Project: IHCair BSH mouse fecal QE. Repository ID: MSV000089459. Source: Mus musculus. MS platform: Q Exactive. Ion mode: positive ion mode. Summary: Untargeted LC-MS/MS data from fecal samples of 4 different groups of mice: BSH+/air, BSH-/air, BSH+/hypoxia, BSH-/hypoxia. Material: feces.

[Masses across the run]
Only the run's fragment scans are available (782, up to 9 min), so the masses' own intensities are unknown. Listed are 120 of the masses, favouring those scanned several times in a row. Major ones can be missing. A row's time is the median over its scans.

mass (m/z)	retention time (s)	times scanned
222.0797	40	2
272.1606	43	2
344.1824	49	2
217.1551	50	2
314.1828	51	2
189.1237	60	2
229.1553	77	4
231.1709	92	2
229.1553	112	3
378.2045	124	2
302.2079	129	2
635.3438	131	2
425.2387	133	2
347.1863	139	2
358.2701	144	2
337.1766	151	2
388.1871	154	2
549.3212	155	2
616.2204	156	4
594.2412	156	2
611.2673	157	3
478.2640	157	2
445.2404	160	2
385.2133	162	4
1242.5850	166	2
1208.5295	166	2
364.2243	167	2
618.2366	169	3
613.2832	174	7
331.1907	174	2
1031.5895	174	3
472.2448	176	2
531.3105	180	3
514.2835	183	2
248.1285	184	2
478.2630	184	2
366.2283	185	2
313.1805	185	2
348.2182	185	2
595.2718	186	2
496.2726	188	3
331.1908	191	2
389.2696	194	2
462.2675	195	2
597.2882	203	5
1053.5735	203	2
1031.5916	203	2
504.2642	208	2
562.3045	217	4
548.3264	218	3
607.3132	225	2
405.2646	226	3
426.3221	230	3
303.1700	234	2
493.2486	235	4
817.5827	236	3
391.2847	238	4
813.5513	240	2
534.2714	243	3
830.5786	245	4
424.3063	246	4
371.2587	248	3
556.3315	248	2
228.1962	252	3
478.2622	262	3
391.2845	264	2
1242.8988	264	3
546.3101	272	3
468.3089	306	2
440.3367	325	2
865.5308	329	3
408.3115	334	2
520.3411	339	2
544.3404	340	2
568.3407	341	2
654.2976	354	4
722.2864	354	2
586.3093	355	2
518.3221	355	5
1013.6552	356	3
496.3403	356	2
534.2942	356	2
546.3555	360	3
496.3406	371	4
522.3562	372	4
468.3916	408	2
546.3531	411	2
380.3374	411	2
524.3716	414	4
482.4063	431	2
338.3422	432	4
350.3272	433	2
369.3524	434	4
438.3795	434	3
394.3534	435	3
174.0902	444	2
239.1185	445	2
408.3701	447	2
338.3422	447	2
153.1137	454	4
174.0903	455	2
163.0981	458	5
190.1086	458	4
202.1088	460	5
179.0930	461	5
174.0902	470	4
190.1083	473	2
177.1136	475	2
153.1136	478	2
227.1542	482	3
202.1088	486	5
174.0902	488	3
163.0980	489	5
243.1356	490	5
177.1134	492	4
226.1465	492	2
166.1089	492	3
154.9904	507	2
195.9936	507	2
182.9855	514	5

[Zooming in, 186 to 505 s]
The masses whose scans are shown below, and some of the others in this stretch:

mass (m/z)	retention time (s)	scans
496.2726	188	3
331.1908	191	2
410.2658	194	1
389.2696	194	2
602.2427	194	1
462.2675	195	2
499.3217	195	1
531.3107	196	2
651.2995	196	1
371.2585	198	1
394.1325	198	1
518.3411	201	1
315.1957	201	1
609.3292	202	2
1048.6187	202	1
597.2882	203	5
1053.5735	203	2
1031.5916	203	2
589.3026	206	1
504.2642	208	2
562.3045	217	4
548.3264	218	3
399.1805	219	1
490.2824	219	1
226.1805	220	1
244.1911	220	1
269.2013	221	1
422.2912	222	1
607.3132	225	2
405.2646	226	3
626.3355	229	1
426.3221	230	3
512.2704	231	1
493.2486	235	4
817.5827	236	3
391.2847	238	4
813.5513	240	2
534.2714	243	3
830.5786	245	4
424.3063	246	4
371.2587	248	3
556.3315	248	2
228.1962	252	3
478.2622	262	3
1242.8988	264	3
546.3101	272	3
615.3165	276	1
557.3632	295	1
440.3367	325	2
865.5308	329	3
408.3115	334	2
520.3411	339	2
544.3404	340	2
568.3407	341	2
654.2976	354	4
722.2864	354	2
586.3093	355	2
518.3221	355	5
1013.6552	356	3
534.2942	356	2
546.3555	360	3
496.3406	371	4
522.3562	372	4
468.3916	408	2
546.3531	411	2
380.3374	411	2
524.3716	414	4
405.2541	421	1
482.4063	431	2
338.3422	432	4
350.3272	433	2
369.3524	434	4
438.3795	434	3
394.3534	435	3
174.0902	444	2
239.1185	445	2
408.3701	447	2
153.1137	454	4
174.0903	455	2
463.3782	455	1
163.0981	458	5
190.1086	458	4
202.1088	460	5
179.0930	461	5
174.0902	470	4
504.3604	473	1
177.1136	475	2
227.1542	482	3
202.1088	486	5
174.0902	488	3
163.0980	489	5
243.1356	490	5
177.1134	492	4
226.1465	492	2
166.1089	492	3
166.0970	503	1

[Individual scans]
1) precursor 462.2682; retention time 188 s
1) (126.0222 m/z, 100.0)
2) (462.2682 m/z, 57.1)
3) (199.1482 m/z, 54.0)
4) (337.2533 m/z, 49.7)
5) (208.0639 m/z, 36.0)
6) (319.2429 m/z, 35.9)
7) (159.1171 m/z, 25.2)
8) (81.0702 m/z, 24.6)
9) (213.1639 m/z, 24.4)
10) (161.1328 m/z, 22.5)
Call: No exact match. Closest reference: Taurocholic acid, CC(CCC(=O)NCCS(=O)(=O)O)C1CCC2C3C(O)CC4CC(O)CCC4(C)C3CC(O)C12C ([M+H-2H2O]+ 480.2778), shifted by -18.0106 (-H2O). (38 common, 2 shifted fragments) That gives C26H40NO4S+. The link is tentative.
Fragment ions:
- 81.0702 = C6H9+
- 126.0222 = C2H8NO3S+
- 159.1171 = C12H15+
- 161.1328 = C12H17+
- 199.1482 = C15H19+
- 208.0639 = C7H14NO4S+
- 213.1639 = C16H21+
- 319.2429 = C24H31+
- 337.2533 = C24H33O+
- 462.2682 = C26H40NO4S+ precursor

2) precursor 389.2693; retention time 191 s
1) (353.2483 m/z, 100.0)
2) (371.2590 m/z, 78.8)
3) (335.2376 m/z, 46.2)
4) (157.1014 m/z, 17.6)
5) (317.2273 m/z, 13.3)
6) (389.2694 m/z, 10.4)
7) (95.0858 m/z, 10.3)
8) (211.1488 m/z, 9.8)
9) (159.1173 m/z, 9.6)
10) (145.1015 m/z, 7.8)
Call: Ion formula C24H37O4+; adduct and structure open. Class: Steroids and steroid derivatives.
Fragment ions:
- 95.0858 = C7H11+
- 145.1015 = C11H13+
- 157.1014 = C12H13+
- 159.1173 = C12H15+
- 211.1488 = C16H19+
- 317.2273 = C24H29+
- 335.2376 = C24H31O+ (loss of 3 H2O)
- 353.2483 = C24H33O2+ (loss of 2 H2O)
- 371.2590 = C24H35O3+ (loss of H2O)
- 389.2694 = C24H37O4+ precursor

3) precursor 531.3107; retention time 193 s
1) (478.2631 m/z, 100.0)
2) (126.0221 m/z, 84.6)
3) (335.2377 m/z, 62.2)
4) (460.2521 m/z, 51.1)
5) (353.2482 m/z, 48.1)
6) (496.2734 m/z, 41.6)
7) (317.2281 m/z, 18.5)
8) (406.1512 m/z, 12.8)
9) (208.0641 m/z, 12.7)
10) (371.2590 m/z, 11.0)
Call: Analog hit: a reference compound | CC(CCC(=O)O)C1CCC2C3C(O)CC4CC(NCCS(=O)(=O)O)CCC4(C)C3CC(O)C12C | [M+NH4]+ | delta -2.0157 | -H2. 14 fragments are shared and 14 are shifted. Likely C26H43NO7S, observed as [M+NH4]+. The link is tentative.
Fragment ions:
- 126.0221 = C2H8NO3S+
- 317.2281 = C24H29+
- 460.2521 = C26H38NO4S+
- 478.2631 = C26H40NO5S+ (loss of 2 H2O + NH3)
- 496.2734 = C26H42NO6S+ (loss of H2O + NH3)

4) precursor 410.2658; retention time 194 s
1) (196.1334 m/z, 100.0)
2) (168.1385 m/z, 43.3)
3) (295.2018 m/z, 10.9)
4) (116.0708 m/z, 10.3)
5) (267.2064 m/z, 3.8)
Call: Ion C21H36N3O5+, likely [M+H]+ of C21H35N3O5; structure open. Class: Carboxylic acids and derivatives.
Fragment ions:
- 116.0708 = C5H10NO2+
- 168.1385 = C10H18NO+
- 196.1334 = C11H18NO2+
- 295.2018 = C16H27N2O3+

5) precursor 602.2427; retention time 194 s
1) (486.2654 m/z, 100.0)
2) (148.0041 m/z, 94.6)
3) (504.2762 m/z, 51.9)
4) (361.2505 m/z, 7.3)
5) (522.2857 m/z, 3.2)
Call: C26H45NO9S2, [M+Na]+, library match (level 2). SMILES CC(CCC(=O)NCCS(=O)(=O)O)C1CCC2C3CCC4CC(OS(=O)(=O)O)CCC4(C)C3CC(O)C12C Could also be CC(CCC(=O)NCCS(=O)(=O)O)C1CCC2C3C(O)CC4CC(OS(=O)(=O)O)CCC4(C)C3CCC12C.
Fragment ions:
- 486.2654 = C25H42O7S+•
- 504.2762 = C26H43NNaO5S+ (loss of H2O4S)
- 522.2857 = C26H45NNaO6S+ (loss of SO3)

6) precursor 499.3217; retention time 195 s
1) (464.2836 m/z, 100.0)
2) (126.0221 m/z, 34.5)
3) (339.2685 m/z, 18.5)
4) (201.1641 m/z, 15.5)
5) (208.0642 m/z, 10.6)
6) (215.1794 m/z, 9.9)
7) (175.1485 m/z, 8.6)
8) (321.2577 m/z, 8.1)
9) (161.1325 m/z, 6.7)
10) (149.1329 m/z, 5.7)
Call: Best ion formula, uncertain: C26H47N2O5S+. Class: Steroids and steroid derivatives.
Fragment ions:
- 126.0221 = C2H8NO3S+
- 149.1329 = C11H17+
- 161.1325 = C12H17+
- 175.1485 = C13H19+
- 201.1641 = C15H21+
- 208.0642 = C7H14NO4S+
- 215.1794 = C16H23+
- 339.2685 = C24H35O+
- 464.2836 = C26H42NO4S+ (loss of H2O + NH3)
Structure candidates, most likely first:
- CC(CCC(=O)NCCS(=O)(=O)O)C1CCC2C3CC=C4CC(O)CCC4(C)C3CCC12C as [M+NH4]+, p=0.09
- CC(CCC(=O)NCCS(=O)(=O)O)C1CCC2C3C(O)CC4CC=CCC4(C)C3CCC12C as [M+NH4]+ (in silico), p=0.03
- CC(CCC(=O)NCCS(=O)(=O)O)C1CCC2C3C(O)CC4CC(N)CCC4(C)C3CCC12C as [M+H]+, p=0.03
- something else, p=0.85

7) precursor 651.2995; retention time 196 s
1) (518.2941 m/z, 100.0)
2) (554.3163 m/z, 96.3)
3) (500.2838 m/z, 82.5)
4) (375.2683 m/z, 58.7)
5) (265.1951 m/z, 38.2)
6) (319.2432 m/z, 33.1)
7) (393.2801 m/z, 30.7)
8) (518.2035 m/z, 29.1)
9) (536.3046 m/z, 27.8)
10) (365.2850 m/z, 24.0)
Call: No formula scored well. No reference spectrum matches.

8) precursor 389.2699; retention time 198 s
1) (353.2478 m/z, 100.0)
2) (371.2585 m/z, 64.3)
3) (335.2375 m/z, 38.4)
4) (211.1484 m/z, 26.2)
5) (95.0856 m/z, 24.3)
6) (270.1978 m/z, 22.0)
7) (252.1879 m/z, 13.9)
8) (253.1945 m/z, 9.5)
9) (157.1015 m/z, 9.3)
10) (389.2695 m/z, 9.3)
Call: Ion formula C24H37O4+; adduct and structure open. Class: Steroids and steroid derivatives.
Fragment ions:
- 95.0856 = C7H11+
- 157.1015 = C12H13+
- 211.1484 = C16H19+
- 252.1879 = C19H24+•
- 253.1945 = C19H25+
- 270.1978 = C19H26O+•
- 335.2375 = C24H31O+ (loss of 3 H2O)
- 353.2478 = C24H33O2+ (loss of 2 H2O)
- 371.2585 = C24H35O3+ (loss of H2O)
- 389.2695 = C24H37O4+ precursor

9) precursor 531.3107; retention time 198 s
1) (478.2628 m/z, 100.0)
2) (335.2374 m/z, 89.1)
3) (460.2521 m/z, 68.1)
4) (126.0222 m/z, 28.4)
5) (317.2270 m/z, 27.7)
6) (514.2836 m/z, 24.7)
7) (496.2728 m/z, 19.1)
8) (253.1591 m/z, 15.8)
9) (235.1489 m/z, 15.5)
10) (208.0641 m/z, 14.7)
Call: Ion C26H47N2O7S+, likely [M+NH4]+ of C26H43NO7S; structure open. Class: Steroids and steroid derivatives.
Fragment ions:
- 126.0222 = C2H8NO3S+
- 208.0641 = C7H14NO4S+
- 460.2521 = C26H38NO4S+
- 478.2628 = C26H40NO5S+ (loss of 2 H2O + NH3)
- 496.2728 = C26H42NO6S+ (loss of H2O + NH3)
- 514.2836 = C26H44NO7S+ (loss of NH3)
Structure candidates for C26H43NO7S [M+NH4]+, most likely first:
- 7-oxo-taurodeoxycholate, CC(CCC(=O)NCCS(=O)(=O)O)C1CCC2C3C(=O)CC4CC(O)CCC4(C)C3CC(O)C12C, p=0.44
- something else, p=0.56

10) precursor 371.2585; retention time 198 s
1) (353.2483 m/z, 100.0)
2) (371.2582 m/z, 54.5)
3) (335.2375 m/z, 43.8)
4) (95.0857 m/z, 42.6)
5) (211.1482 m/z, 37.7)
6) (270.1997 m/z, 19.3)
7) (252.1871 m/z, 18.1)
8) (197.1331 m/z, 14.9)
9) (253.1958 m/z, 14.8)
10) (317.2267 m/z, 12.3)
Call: Level 3: related to the [M+H-2H2O]+ ion of 3a,4b,7a-trihydroxy-5b-cholanoic acid, CC(CCC(=O)O)C1CCC2C3C(O)CC4C(O)C(O)CCC4(C)C3CCC12C, with -H2 (-2.0157 Da). (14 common, 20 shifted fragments) That gives C24H35O3+. Treat the relationship as a lead only.
Fragment ions:
- 95.0857 = C7H11+
- 197.1331 = C15H17+
- 211.1482 = C16H19+
- 252.1871 = C19H24+•
- 253.1958 = C19H25+
- 317.2267 = C24H29+ (loss of 3 H2O)
- 335.2375 = C24H31O+ (loss of 2 H2O)
- 353.2483 = C24H33O2+ (loss of H2O)
- 371.2582 = C24H35O3+ precursor

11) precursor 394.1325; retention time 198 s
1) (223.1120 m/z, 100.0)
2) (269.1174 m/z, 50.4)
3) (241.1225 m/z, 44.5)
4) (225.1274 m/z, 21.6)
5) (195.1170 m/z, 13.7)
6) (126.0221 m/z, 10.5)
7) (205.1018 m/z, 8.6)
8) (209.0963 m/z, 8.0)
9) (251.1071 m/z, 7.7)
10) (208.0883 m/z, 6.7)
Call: Tentative formulas, best first: C19H24NO6S+ 0.84; C22H21ClN3O2+ 0.14. Assuming C19H24NO6S+: assigned product ions: 269.1174 C17H17O3+, 251.1071 C17H15O2+, 241.1225 C16H17O2+, 225.1274 C16H17O+, 223.1120 C16H15O+, 209.0963 C15H13O+, 205.1018 C16H13+, 195.1170 C15H15+, 126.0221 C2H8NO3S+. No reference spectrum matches.

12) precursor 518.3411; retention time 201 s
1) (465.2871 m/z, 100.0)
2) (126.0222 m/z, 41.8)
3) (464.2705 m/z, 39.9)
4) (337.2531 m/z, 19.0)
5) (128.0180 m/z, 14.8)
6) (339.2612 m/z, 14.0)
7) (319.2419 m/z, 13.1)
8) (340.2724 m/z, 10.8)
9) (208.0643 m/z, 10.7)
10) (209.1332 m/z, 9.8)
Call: Best ion formula, uncertain: C29H48N3O3S+. Some main peaks are unassigned, so the spectrum may be mixed.

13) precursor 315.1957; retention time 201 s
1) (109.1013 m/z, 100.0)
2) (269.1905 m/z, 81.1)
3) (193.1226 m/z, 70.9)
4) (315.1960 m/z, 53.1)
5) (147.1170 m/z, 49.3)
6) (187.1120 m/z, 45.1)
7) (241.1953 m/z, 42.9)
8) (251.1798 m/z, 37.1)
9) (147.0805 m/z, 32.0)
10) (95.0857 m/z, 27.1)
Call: Ion formula C20H27O3+; adduct and structure open.
Fragment ions:
- 95.0857 = C7H11+
- 109.1013 = C8H13+
- 147.0805 = C10H11O+
- 147.1170 = C11H15+
- 187.1120 = C13H15O+
- 193.1226 = C12H17O2+
- 241.1953 = C18H25+ (loss of C2H2O3)
- 251.1798 = C19H23+ (loss of CH2O2 + H2O)
- 269.1905 = C19H25O+ (loss of CH2O2)
- 315.1960 = C20H27O3+ precursor

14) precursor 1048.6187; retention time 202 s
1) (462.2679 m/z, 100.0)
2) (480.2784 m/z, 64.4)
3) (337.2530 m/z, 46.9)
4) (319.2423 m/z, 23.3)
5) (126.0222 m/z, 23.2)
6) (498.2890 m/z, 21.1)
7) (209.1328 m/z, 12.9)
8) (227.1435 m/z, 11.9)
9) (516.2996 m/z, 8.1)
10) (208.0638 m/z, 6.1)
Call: Ion formula C52H94N3O14S2+; adduct and structure open. Another ion of the same compound would help confirm this.
Fragment ions:
- 126.0222 = C2H8NO3S+
- 208.0638 = C7H14NO4S+
- 227.1435 = C16H19O+
- 480.2784 = C26H42NO5S+

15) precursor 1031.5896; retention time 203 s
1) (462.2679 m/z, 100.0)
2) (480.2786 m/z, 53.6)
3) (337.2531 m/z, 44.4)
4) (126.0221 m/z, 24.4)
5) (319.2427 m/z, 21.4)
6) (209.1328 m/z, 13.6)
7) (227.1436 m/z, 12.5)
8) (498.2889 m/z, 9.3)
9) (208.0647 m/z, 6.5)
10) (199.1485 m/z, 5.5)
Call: Ion formula C52H91N2O14S2+; adduct and structure open. Class: Steroids and steroid derivatives.
Fragment ions:
- 126.0221 = C2H8NO3S+
- 199.1485 = C15H19+
- 208.0647 = C7H14NO4S+
- 227.1436 = C16H19O+
- 462.2679 = C26H40NO4S+
- 480.2786 = C26H42NO5S+

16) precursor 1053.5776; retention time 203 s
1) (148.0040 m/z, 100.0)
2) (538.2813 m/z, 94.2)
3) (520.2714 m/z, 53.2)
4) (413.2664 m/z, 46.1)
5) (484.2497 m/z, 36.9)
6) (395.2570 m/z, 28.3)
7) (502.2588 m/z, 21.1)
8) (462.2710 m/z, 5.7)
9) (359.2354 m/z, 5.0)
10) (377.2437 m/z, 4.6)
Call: Ion formula C52H90N2NaO14S2+; adduct and structure open. Class: Steroids and steroid derivatives.
Fragment ions:
- 377.2437 = C21H33N2O4+

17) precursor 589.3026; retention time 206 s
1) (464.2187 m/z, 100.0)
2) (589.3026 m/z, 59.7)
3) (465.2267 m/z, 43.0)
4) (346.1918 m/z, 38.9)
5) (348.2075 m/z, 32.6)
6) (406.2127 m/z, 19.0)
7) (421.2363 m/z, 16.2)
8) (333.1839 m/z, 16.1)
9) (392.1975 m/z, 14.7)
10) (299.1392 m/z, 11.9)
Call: Ion C33H41N4O6+, likely [M+H]+ of C33H40N4O6; structure open. Class: Tetrapyrroles and derivatives.
Fragment ions:
- 299.1392 = C17H19N2O3+
- 346.1918 = C22H24N3O+
- 348.2075 = C22H26N3O+
- 392.1975 = C23H26N3O3+
- 406.2127 = C24H28N3O3+
- 464.2187 = C26H30N3O5+
- 465.2267 = C28H33O6+
- 589.3026 = C33H41N4O6+ precursor
Structure candidates for C33H40N4O6 [M+H]+, most likely first:
- CC=C1C(=CC2=NC(=Cc3[nH]c(CC4NC(=O)C(CC)=C4C)c(C)c3CCC(=O)O)C(CCC(=O)O)=C2C)NC(=O)C1C (in silico), p=0.10
- something else, p=0.90

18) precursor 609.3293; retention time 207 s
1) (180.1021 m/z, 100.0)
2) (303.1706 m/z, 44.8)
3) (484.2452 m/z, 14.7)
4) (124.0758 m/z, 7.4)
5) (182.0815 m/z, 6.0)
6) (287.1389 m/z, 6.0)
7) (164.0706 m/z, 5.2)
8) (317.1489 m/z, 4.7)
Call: Ion C33H45N4O7+, likely [M+H]+ of C33H44N4O7; structure open. Class: Tetrapyrroles and derivatives.
Fragment ions:
- 124.0758 = C7H10NO+
- 164.0706 = C9H10NO2+
- 180.1021 = C10H14NO2+
- 182.0815 = C9H12NO3+
- 287.1389 = C16H19N2O3+
- 303.1706 = C17H23N2O3+
- 317.1489 = C17H21N2O4+
- 484.2452 = C26H34N3O6+

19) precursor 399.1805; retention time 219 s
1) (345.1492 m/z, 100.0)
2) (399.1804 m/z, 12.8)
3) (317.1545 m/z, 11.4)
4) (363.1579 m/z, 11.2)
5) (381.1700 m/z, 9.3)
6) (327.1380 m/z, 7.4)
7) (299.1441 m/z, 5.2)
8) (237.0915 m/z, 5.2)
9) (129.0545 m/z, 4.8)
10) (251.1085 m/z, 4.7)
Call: Ion formula C23H27O6+; adduct and structure open.
Fragment ions:
- 129.0545 = C6H9O3+
- 237.0915 = C16H13O2+
- 299.1441 = C22H19O+
- 317.1545 = C22H21O2+
- 327.1380 = C23H19O2+
- 345.1492 = C23H21O3+ (loss of 3 H2O)
- 363.1579 = C23H23O4+ (loss of 2 H2O)
- 381.1700 = C23H25O5+ (loss of H2O)
- 399.1804 = C23H27O6+ precursor

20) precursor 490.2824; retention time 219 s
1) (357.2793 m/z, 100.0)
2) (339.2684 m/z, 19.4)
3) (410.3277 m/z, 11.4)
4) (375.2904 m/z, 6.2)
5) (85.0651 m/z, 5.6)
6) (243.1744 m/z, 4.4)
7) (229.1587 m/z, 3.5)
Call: Best ion formula, uncertain: C24H44NO7S+.

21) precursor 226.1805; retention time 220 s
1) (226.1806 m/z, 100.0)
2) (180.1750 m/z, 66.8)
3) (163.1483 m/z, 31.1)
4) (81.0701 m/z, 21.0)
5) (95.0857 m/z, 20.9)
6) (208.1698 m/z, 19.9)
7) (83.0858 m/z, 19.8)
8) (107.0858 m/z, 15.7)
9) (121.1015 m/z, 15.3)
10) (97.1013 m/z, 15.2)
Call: Ion formula C13H24NO2+; adduct and structure open.
Fragment ions:
- 81.0701 = C6H9+
- 83.0858 = C6H11+
- 95.0857 = C7H11+
- 97.1013 = C7H13+
- 107.0858 = C8H11+
- 121.1015 = C9H13+
- 163.1483 = C12H19+ (loss of CH5NO2)
- 180.1750 = C12H22N+ (loss of CH2O2)
- 208.1698 = C13H22NO+ (loss of H2O)
- 226.1806 = C13H24NO2+ precursor

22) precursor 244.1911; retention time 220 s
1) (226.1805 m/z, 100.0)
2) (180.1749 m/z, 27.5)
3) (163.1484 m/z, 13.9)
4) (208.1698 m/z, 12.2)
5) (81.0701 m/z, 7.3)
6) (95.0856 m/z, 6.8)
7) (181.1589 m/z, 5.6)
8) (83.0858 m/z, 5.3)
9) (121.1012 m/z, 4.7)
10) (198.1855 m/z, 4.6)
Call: Ion C13H26NO3+, likely [M+H]+ of C13H25NO3; structure open. Class: Fatty Acyls.
Fragment ions:
- 81.0701 = C6H9+
- 83.0858 = C6H11+
- 95.0856 = C7H11+
- 121.1012 = C9H13+
- 163.1484 = C12H19+
- 180.1749 = C12H22N+ (loss of CH2O2 + H2O)
- 181.1589 = C12H21O+ (loss of CH5NO2)
- 198.1855 = C12H24NO+ (loss of CH2O2)
- 208.1698 = C13H22NO+ (loss of 2 H2O)
- 226.1805 = C13H24NO2+ (loss of H2O)
Structure candidates for C13H25NO3 [M+H]+, most likely first:
- 13-amino-13-oxotridecanoic acid, NC(=O)CCCCCCCCCCCC(=O)O (in silico), p=0.21
- something else, p=0.79

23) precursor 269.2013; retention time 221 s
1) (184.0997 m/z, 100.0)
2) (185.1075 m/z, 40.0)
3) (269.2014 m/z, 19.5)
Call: Putatively 6PPD (C18H24N2, [M+H]+): CC(C)CC(C)Nc1ccc(Nc2ccccc2)cc1.
Fragment ions:
- 184.0997 = C12H12N2+•
- 185.1075 = C12H13N2+ (loss of C6H12)
- 269.2014 = C18H25N2+ precursor

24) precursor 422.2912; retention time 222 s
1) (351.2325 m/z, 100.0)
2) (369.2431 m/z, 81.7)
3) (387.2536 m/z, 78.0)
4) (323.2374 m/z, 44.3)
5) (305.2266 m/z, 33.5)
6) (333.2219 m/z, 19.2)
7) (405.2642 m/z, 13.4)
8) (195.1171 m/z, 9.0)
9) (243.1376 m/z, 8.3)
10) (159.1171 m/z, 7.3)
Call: [M+NH4]+ of C24H36O5; a weak lead is 3a-7,12-diketo-cholanic-acid, CC(CCC(=O)O)C1CCC2C3C(=O)CC4CC(O)CCC4(C)C3CC(=O)C12C or something close to it. Class: Steroids and steroid derivatives.
Fragment ions:
- 159.1171 = C12H15+
- 195.1171 = C15H15+
- 305.2266 = C23H29+
- 323.2374 = C23H31O+
- 333.2219 = C24H29O+
- 351.2325 = C24H31O2+
- 369.2431 = C24H33O3+ (loss of 2 H2O + NH3)
- 387.2536 = C24H35O4+ (loss of H2O + NH3)
- 405.2642 = C24H37O5+ (loss of NH3)
Structure candidates for C24H36O5 [M+NH4]+, most likely first:
- 3a-7,12-diketo-cholanic-acid, CC(CCC(=O)O)C1CCC2C3C(=O)CC4CC(O)CCC4(C)C3CC(=O)C12C, p=0.46
- something else, p=0.54

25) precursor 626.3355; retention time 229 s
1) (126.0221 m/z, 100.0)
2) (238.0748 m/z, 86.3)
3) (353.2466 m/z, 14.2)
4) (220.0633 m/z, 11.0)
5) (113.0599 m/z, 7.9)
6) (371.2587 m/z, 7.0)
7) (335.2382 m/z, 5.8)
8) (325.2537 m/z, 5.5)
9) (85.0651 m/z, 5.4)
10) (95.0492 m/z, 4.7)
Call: Low-mass fragments fit 113.0599 C6H9O2+, 85.0651 C5H9O+. No formula scored well. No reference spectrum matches.

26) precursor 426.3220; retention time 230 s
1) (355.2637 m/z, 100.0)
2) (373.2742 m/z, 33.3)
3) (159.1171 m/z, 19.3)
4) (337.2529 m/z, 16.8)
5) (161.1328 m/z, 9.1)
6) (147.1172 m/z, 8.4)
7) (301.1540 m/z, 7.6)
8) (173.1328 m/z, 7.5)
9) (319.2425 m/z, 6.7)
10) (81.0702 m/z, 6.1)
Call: Likely Muricholic acid, CC(CCC(=O)O)C1CCC2C3C(O)C(O)C4CC(O)CCC4(C)C3CCC12C (C24H40O5, [M+NH4]+). Class: Steroids and steroid derivatives.
Fragment ions:
- 81.0702 = C6H9+
- 147.1172 = C11H15+
- 159.1171 = C12H15+
- 161.1328 = C12H17+
- 173.1328 = C13H17+
- 337.2529 = C24H33O+
- 355.2637 = C24H35O2+
- 373.2742 = C24H37O3+ (loss of 2 H2O + NH3)
Structure candidates for C24H40O5 [M+NH4]+, most likely first:
- Muricholic acid, CC(CCC(=O)O)C1CCC2C3C(O)C(O)C4CC(O)CCC4(C)C3CCC12C, p=0.73
- CC(CCC(=O)O)C1CCC2C3C(O)CC4CC(O)CCC4(C)C3C(O)CC12C, p=0.05
- something else, p=0.22

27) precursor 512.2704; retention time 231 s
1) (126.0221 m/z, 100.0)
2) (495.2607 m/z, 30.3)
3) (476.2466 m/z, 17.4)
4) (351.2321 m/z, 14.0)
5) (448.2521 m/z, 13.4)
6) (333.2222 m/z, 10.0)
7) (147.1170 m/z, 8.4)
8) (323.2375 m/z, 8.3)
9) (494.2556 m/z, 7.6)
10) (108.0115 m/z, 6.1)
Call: Ion C26H42NO7S+, likely [M+H]+ of C26H41NO7S; structure open. Class: Steroids and steroid derivatives.
Fragment ions:
- 108.0115 = C2H6NO2S+
- 126.0221 = C2H8NO3S+
- 147.1170 = C11H15+
- 323.2375 = C23H31O+
- 333.2222 = C24H29O+
- 351.2321 = C24H31O2+
- 448.2521 = C25H38NO4S+ (loss of CH2O2 + H2O)
- 476.2466 = C26H38NO5S+ (loss of 2 H2O)
- 494.2556 = C26H40NO6S+ (loss of H2O)

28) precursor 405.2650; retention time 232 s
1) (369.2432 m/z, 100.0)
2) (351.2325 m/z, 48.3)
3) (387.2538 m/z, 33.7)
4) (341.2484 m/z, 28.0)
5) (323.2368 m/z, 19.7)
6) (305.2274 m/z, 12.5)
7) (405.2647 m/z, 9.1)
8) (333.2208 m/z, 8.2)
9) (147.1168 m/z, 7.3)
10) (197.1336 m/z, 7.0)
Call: Comes out with scan 24, and the two masses fit one molecule, C24H36O5, as [M+NH4]+ there and [M+H]+ here. [M+H]+ of C24H36O5. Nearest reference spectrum 3a-7,12-diketo-cholanic-acid, CC(CCC(=O)O)C1CCC2C3C(=O)CC4CC(O)CCC4(C)C3CC(=O)C12C; the fit is partial, so an isomer is as likely. Compound class: Steroids and steroid derivatives.
Fragment ions:
- 147.1168 = C11H15+
- 197.1336 = C15H17+
- 305.2274 = C23H29+
- 323.2368 = C23H31O+
- 333.2208 = C24H29O+
- 341.2484 = C23H33O2+ (loss of CH2O2 + H2O)
- 351.2325 = C24H31O2+ (loss of 3 H2O)
- 369.2432 = C24H33O3+ (loss of 2 H2O)
- 387.2538 = C24H35O4+ (loss of H2O)
- 405.2647 = C24H37O5+ precursor

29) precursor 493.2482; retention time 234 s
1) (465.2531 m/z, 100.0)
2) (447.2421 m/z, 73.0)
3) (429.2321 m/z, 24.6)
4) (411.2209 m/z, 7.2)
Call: Mass differences fit CO to 465.2531, CH2O2 to 447.2421, CH2O2 + H2O to 429.2321. Tentative formulas, best first: C32H33N2O3+ 0.57; C24H37N4O5S+ 0.10. Top candidate: [M+H]+ of C32H32N2O3. Assuming C32H33N2O3+: fragment formulas: 465.2531 C31H33N2O2+, 447.2421 C31H31N2O+, 429.2321 C31H29N2+. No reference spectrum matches.

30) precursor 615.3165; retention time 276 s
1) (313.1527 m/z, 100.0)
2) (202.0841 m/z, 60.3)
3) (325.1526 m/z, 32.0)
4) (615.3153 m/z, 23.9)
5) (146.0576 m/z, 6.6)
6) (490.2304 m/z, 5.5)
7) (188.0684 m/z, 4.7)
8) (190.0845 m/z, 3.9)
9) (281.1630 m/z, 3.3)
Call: Likely Urobilinogen, CCC1=C(C)C(Cc2[nH]c(Cc3[nH]c(CC4NC(=O)C(C)=C4CC)c(C)c3CCC(=O)O)c(CCC(=O)O)c2C)NC1=O (C33H44N4O6, [M+Na]+). Class: Tetrapyrroles and derivatives.
Fragment ions:
- 146.0576 = C7H9NNaO+
- 188.0684 = C9H11NNaO2+
- 202.0841 = C10H13NNaO2+
- 313.1527 = C16H22N2NaO3+
- 490.2304 = C26H33N3NaO5+
- 615.3153 = C33H44N4NaO6+ precursor
Structure candidates for C33H44N4O6 [M+Na]+, most likely first:
- Urobilinogen, CCC1=C(C)C(Cc2[nH]c(Cc3[nH]c(CC4NC(=O)C(C)=C4CC)c(C)c3CCC(=O)O)c(CCC(=O)O)c2C)NC1=O, p=0.74
- CCC1=C(C)C(Cc2[nH]c(Cc3[nH]c(CC4NC(=O)C(CC)=C4C)c(C)c3CCC(=O)O)c(CCC(=O)O)c2C)NC1=O, p=0.08
- something else, p=0.18

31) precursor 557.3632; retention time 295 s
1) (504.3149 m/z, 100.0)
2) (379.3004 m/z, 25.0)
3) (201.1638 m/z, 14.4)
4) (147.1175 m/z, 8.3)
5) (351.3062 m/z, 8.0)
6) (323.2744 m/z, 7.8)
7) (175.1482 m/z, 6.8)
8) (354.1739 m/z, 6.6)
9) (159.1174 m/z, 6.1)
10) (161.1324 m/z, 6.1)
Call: Ion C29H53N2O6S+, likely [M+NH4]+ of C29H49NO6S; structure open. Class: Steroids and steroid derivatives.
Fragment ions:
- 147.1175 = C11H15+
- 159.1174 = C12H15+
- 161.1324 = C12H17+
- 175.1482 = C13H19+
- 201.1638 = C15H21+
- 351.3062 = C26H39+
- 354.1739 = C18H28NO4S+
- 504.3149 = C29H46NO4S+ (loss of 2 H2O + NH3)

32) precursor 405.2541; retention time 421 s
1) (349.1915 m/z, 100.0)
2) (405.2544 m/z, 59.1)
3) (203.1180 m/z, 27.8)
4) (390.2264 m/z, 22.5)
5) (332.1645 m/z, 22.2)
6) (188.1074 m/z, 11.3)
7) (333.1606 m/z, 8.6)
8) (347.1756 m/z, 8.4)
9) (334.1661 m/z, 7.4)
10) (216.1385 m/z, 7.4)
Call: Best ion formula, uncertain: C26H33N2O2+.
Fragment ions:
- 188.1074 = C12H14NO+
- 203.1180 = C12H15N2O+
- 216.1385 = C14H18NO+
- 332.1645 = C22H22NO2+ (loss of C4H11N)
- 333.1606 = C21H21N2O2+ (loss of C5H12)
- 347.1756 = C22H23N2O2+ (loss of C4H10)
- 349.1915 = C22H25N2O2+ (loss of C4H8)
- 405.2544 = C26H33N2O2+ precursor
Structure candidates for C26H32N2O2 [M+H]+, most likely first:
- CCOc1ccc2c(c1)C(C)=CC(C)(C)N2c1cc(O)cc2c1NC(C)(C)C=C2C, p=0.17
- something else, p=0.83

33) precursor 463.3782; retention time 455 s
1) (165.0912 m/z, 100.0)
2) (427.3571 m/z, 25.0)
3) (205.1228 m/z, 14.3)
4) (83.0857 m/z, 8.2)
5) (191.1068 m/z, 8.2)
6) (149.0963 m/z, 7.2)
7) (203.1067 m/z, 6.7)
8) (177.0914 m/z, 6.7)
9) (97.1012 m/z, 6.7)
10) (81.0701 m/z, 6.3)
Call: [M+H]+ of C29H50O4; a weak lead is Cc1c(C)c2c(c(C)c1O)CCC(C)(CCCC(C)CCCC(C)(O)CCCC(C)(C)O)O2 or something close to it. Class: Prenol lipids.
Fragment ions:
- 81.0701 = C6H9+
- 83.0857 = C6H11+
- 97.1012 = C7H13+
- 149.0963 = C10H13O+
- 165.0912 = C10H13O2+
- 177.0914 = C11H13O2+
- 191.1068 = C12H15O2+
- 203.1067 = C13H15O2+
- 205.1228 = C13H17O2+
- 427.3571 = C29H47O2+ (loss of 2 H2O)
Structure candidates for C29H50O4 [M+H]+, most likely first:
- Cc1c(C)c2c(c(C)c1O)CCC(C)(CCCC(C)CCCC(C)(O)CCCC(C)(C)O)O2, p=0.15
- Cc1c(C)c2c(c(C)c1O)CCC(C)(CCCC(C)CC(O)CC(C)CCCC(C)(C)O)O2, p=0.05
- something else, p=0.80

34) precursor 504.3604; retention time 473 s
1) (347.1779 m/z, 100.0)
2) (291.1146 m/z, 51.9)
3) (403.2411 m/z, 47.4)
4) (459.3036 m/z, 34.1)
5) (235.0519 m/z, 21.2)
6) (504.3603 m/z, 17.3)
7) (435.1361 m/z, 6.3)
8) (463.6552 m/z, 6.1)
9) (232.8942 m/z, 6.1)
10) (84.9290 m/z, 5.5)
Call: [M+NH4]+ of C30H47O3P; best candidate, uncertain: bis(2,4-ditert-butylphenyl) ethyl phosphite, CCOP(Oc1ccc(C(C)(C)C)cc1C(C)(C)C)Oc1ccc(C(C)(C)C)cc1C(C)(C)C.
Fragment ions:
- 235.0519 = C12H12O3P+
- 291.1146 = C16H20O3P+
- 347.1779 = C20H28O3P+
- 403.2411 = C24H36O3P+
- 459.3036 = C28H44O3P+ (loss of C2H7N)
- 504.3603 = C30H51NO3P+ precursor
Structure candidates for C30H47O3P [M+NH4]+, most likely first:
- bis(2,4-ditert-butylphenyl) ethyl phosphite, CCOP(Oc1ccc(C(C)(C)C)cc1C(C)(C)C)Oc1ccc(C(C)(C)C)cc1C(C)(C)C, p=0.63
- something else, p=0.37

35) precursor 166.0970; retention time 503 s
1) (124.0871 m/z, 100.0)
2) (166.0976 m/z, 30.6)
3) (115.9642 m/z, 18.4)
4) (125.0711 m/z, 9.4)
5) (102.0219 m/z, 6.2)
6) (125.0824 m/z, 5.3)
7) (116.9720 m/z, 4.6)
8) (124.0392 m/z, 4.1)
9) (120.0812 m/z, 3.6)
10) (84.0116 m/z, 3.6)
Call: Ion C8H12N3O+, likely [M+H]+ of C8H11N3O; structure open.
Fragment ions:
- 124.0871 = C6H10N3+ (loss of C2H2O)
- 125.0711 = C6H9N2O+ (loss of C2H3N)
- 166.0976 = C8H12N3O+ precursor

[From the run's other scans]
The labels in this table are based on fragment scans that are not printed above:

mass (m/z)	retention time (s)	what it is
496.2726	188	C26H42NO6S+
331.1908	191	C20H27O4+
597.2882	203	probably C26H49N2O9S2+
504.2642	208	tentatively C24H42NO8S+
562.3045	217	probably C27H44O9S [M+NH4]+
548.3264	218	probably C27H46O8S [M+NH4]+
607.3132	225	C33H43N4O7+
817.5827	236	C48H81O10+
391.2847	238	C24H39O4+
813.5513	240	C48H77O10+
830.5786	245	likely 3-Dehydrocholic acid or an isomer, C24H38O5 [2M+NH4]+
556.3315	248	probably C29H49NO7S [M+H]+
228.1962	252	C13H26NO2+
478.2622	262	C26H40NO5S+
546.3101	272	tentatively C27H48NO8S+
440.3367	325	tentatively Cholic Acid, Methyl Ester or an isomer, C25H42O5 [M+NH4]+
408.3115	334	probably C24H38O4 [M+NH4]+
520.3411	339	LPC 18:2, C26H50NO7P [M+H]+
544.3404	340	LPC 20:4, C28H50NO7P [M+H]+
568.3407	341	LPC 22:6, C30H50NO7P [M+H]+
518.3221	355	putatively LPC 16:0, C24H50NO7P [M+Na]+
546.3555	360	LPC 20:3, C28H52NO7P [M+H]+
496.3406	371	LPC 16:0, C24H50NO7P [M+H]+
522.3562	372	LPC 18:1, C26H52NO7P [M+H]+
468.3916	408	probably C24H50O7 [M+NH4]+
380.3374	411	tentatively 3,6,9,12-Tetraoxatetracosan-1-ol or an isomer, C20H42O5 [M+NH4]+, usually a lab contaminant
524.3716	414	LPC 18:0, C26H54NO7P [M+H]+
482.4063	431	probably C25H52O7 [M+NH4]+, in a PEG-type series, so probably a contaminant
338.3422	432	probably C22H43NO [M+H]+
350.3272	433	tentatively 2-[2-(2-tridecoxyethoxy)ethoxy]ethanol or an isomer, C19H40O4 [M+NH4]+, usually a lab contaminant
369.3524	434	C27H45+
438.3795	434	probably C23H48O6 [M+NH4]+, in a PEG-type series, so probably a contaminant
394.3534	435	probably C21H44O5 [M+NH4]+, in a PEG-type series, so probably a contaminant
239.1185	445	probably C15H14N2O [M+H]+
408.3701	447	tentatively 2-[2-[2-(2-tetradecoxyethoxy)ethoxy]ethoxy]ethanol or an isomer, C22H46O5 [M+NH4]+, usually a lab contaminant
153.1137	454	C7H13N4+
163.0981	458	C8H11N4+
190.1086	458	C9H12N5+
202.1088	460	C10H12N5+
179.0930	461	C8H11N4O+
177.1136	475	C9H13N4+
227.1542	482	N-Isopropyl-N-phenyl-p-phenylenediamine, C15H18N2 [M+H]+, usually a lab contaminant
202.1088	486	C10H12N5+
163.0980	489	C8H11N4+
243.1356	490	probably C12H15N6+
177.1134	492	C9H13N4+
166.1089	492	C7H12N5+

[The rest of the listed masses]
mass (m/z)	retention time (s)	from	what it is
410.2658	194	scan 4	probably C21H35N3O5 [M+H]+
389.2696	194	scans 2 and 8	C24H37O4+
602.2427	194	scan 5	putatively CC(CCC(=O)NCCS(=O)(=O)O)C1CCC2C3CCC4CC(OS(=O)(=O)O)CCC4(C)C3CC(O)C12C or an isomer, C26H45NO9S2 [M+Na]+
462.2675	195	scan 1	C26H40NO4S+
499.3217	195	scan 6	tentatively C26H47N2O5S+
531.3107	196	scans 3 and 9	probably C26H43NO7S [M+NH4]+
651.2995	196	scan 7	unknown
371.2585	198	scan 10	C24H35O3+
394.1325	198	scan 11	unknown
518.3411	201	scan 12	tentatively C29H48N3O3S+ (the spectrum may be mixed)
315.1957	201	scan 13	C20H27O3+
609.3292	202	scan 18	probably C33H44N4O7 [M+H]+
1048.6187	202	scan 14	probably C52H94N3O14S2+
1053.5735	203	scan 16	C52H90N2NaO14S2+
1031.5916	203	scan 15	C52H91N2O14S2+
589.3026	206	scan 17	probably C33H40N4O6 [M+H]+
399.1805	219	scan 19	C23H27O6+
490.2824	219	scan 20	tentatively C24H44NO7S+
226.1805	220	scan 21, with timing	probably [M+H-H2O]+ of the molecule that gives 244.1911 (C13H25NO3)
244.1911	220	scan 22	probably C13H25NO3 [M+H]+
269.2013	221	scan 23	putatively 6PPD, C18H24N2 [M+H]+, usually a lab contaminant
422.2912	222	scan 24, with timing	probably [M+NH4]+ of the molecule that gives 405.2646 (tentatively 3a-7,12-diketo-cholanic-acid or an isomer)
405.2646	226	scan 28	tentatively 3a-7,12-diketo-cholanic-acid or an isomer, C24H36O5 [M+H]+
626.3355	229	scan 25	unknown
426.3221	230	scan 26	likely Muricholic acid, C24H40O5 [M+NH4]+
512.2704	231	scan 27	probably C26H41NO7S [M+H]+
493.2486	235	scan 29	unknown
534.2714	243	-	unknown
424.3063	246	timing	probably [M+NH4]+ of the molecule that gives 830.5786 (likely 3-Dehydrocholic acid or an isomer)
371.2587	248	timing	probably [M+H-2H2O]+ of the molecule that gives 830.5786 (likely 3-Dehydrocholic acid or an isomer)
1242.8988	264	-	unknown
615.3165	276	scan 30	likely Urobilinogen, C33H44N4O6 [M+Na]+
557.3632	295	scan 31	probably C29H49NO6S [M+NH4]+
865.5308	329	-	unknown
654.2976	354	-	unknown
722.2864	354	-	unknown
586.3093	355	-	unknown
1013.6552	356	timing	probably [2M+Na]+ of the molecule that gives 518.3221 (putatively LPC 16:0)
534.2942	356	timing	probably [M+K]+ of the molecule that gives 518.3221 (putatively LPC 16:0)
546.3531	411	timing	probably [M+Na]+ of the molecule that gives 524.3716 (LPC 18:0)
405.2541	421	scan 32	tentatively C26H33N2O2+
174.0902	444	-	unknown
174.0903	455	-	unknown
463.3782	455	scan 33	tentatively Cc1c(C)c2c(c(C)c1O)CCC(C)(CCCC(C)CCCC(C)(O)CCCC(C)(C)O)O2 or an isomer, C29H50O4 [M+H]+
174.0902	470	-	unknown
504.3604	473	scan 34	tentatively bis(2,4-ditert-butylphenyl) ethyl phosphite, C30H47O3P [M+NH4]+, usually a lab contaminant
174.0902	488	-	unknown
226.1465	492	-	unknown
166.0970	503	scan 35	probably C8H11N3O [M+H]+

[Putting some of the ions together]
- At 220 s, 2 masses probably come from one molecule, C13H25NO3: 244.1911 [M+H]+ and 226.1805 [M+H-H2O]+.
- At 226 s, 2 masses probably come from one molecule, tentatively 3a-7,12-diketo-cholanic-acid or an isomer (C24H36O5): 405.2646 [M+H]+ and 422.2912 [M+NH4]+.
- At 245 s, 3 masses probably come from one molecule, likely 3-Dehydrocholic acid or an isomer (C24H38O5): 830.5786 [2M+NH4]+, 424.3063 [M+NH4]+ and 371.2587 [M+H-2H2O]+.
- At 355 s, 3 masses probably come from one molecule, putatively LPC 16:0 (C24H50NO7P): 518.3221 [M+Na]+, 534.2942 [M+K]+ and 1013.6552 [2M+Na]+.
- At 414 s, 2 masses probably come from one molecule, LPC 18:0 (C26H54NO7P): 524.3716 [M+H]+ and 546.3531 [M+Na]+.